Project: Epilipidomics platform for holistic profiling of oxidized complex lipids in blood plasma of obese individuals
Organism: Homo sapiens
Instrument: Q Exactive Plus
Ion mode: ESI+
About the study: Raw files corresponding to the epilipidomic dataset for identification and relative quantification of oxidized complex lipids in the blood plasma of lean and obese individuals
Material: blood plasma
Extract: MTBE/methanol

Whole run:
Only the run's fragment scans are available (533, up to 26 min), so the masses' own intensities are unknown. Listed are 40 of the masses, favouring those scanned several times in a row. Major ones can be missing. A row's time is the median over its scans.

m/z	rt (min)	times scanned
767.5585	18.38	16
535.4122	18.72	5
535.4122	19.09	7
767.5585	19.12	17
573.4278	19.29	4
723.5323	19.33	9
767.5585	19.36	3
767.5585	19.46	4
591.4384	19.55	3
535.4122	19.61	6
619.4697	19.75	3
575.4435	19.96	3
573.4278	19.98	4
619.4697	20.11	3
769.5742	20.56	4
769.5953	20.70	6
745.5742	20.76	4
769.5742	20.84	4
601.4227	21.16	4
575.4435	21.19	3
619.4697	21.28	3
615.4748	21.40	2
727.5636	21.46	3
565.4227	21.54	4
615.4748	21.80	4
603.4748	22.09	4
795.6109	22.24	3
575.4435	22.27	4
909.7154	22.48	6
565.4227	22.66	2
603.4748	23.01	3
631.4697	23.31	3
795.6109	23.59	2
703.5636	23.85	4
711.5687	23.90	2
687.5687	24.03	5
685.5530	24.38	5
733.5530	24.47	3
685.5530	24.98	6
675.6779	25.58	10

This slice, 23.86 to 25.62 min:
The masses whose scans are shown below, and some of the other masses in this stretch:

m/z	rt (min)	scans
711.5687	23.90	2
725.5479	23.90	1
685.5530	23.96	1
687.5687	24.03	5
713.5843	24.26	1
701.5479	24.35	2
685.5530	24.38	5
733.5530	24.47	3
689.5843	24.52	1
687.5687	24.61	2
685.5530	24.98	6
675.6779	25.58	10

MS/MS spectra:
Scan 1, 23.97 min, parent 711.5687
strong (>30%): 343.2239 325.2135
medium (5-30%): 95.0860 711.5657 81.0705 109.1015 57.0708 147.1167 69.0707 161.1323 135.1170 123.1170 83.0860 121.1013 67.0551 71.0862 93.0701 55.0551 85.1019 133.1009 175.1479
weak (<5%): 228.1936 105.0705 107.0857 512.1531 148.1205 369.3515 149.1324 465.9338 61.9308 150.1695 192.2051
Best ion formula, uncertain: C47H76NaO3+.

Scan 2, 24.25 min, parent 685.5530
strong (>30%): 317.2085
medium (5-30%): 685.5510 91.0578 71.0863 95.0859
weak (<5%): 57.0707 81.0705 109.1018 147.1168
Best ion formula, uncertain: C45H74NaO3+.

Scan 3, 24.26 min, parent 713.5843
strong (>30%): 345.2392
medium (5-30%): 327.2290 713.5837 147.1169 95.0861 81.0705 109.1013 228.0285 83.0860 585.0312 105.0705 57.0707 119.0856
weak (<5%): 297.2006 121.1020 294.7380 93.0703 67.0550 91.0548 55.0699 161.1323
Small ions: 119.0856 C9H11+, 109.1013 C8H13+, 105.0705 C8H9+, 95.0861 C7H11+, 83.0860 C6H11+, 81.0705 C6H9+.

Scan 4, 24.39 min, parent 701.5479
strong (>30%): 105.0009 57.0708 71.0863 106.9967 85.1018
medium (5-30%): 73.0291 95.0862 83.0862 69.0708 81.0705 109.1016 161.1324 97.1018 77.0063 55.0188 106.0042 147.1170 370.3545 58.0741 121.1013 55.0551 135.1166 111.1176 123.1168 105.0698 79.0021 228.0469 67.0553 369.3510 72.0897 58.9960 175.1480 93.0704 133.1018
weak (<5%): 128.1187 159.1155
Small ions: 147.1170 C11H15+, 133.1018 C10H13+, 121.1013 C9H13+, 111.1176 C8H15+, 109.1016 C8H13+, 97.1018 C7H13+, 95.0862 C7H11+, 93.0704 C7H9+, 85.1018 C6H13+, 83.0862 C6H11+, 81.0705 C6H9+, 73.0291 C3H5O2+, 71.0863 C5H11+.

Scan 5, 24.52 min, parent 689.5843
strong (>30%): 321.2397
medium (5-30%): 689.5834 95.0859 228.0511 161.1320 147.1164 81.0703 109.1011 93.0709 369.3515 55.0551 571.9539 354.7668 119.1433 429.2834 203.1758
Best ion formula, uncertain: C45H78NaO3+.

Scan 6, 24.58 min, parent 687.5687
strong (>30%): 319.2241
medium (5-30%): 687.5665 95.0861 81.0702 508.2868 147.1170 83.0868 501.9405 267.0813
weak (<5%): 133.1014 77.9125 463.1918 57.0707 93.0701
Best ion formula, uncertain: C45H76NaO3+.

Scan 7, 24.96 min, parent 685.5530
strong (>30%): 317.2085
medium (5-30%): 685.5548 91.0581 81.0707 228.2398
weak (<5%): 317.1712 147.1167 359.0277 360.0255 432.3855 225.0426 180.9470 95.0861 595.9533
Composition C45H74NaO3+; not identified further.

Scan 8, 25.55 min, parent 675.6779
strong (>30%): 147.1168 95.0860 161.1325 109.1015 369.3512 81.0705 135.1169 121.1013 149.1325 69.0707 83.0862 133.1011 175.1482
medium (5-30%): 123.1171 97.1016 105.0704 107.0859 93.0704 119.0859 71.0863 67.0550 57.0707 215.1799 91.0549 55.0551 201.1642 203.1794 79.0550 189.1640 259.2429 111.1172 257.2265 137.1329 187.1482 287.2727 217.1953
Small ions: 137.1329 C10H17+, 135.1169 C10H15+, 123.1171 C9H15+, 121.1013 C9H13+, 119.0859 C9H11+, 111.1172 C8H15+, 109.1015 C8H13+, 107.0859 C8H11+, 105.0704 C8H9+, 97.1016 C7H13+, 95.0860 C7H11+, 93.0704 C7H9+, 91.0549 C7H7+, 83.0862 C6H11+, 81.0705 C6H9+, 79.0550 C6H7+, 67.0550 C5H7+.

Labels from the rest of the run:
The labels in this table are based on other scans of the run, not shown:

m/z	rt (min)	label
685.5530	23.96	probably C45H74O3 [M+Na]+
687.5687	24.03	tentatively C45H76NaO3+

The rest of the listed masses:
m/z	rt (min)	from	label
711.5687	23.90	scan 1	tentatively C47H76NaO3+
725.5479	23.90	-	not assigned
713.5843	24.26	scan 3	not assigned
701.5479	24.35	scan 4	not assigned
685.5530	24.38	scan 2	tentatively C45H74NaO3+
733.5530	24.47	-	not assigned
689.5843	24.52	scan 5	tentatively C45H78NaO3+
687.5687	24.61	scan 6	tentatively C45H76NaO3+
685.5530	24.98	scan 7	probably C45H74NaO3+
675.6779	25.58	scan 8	not assigned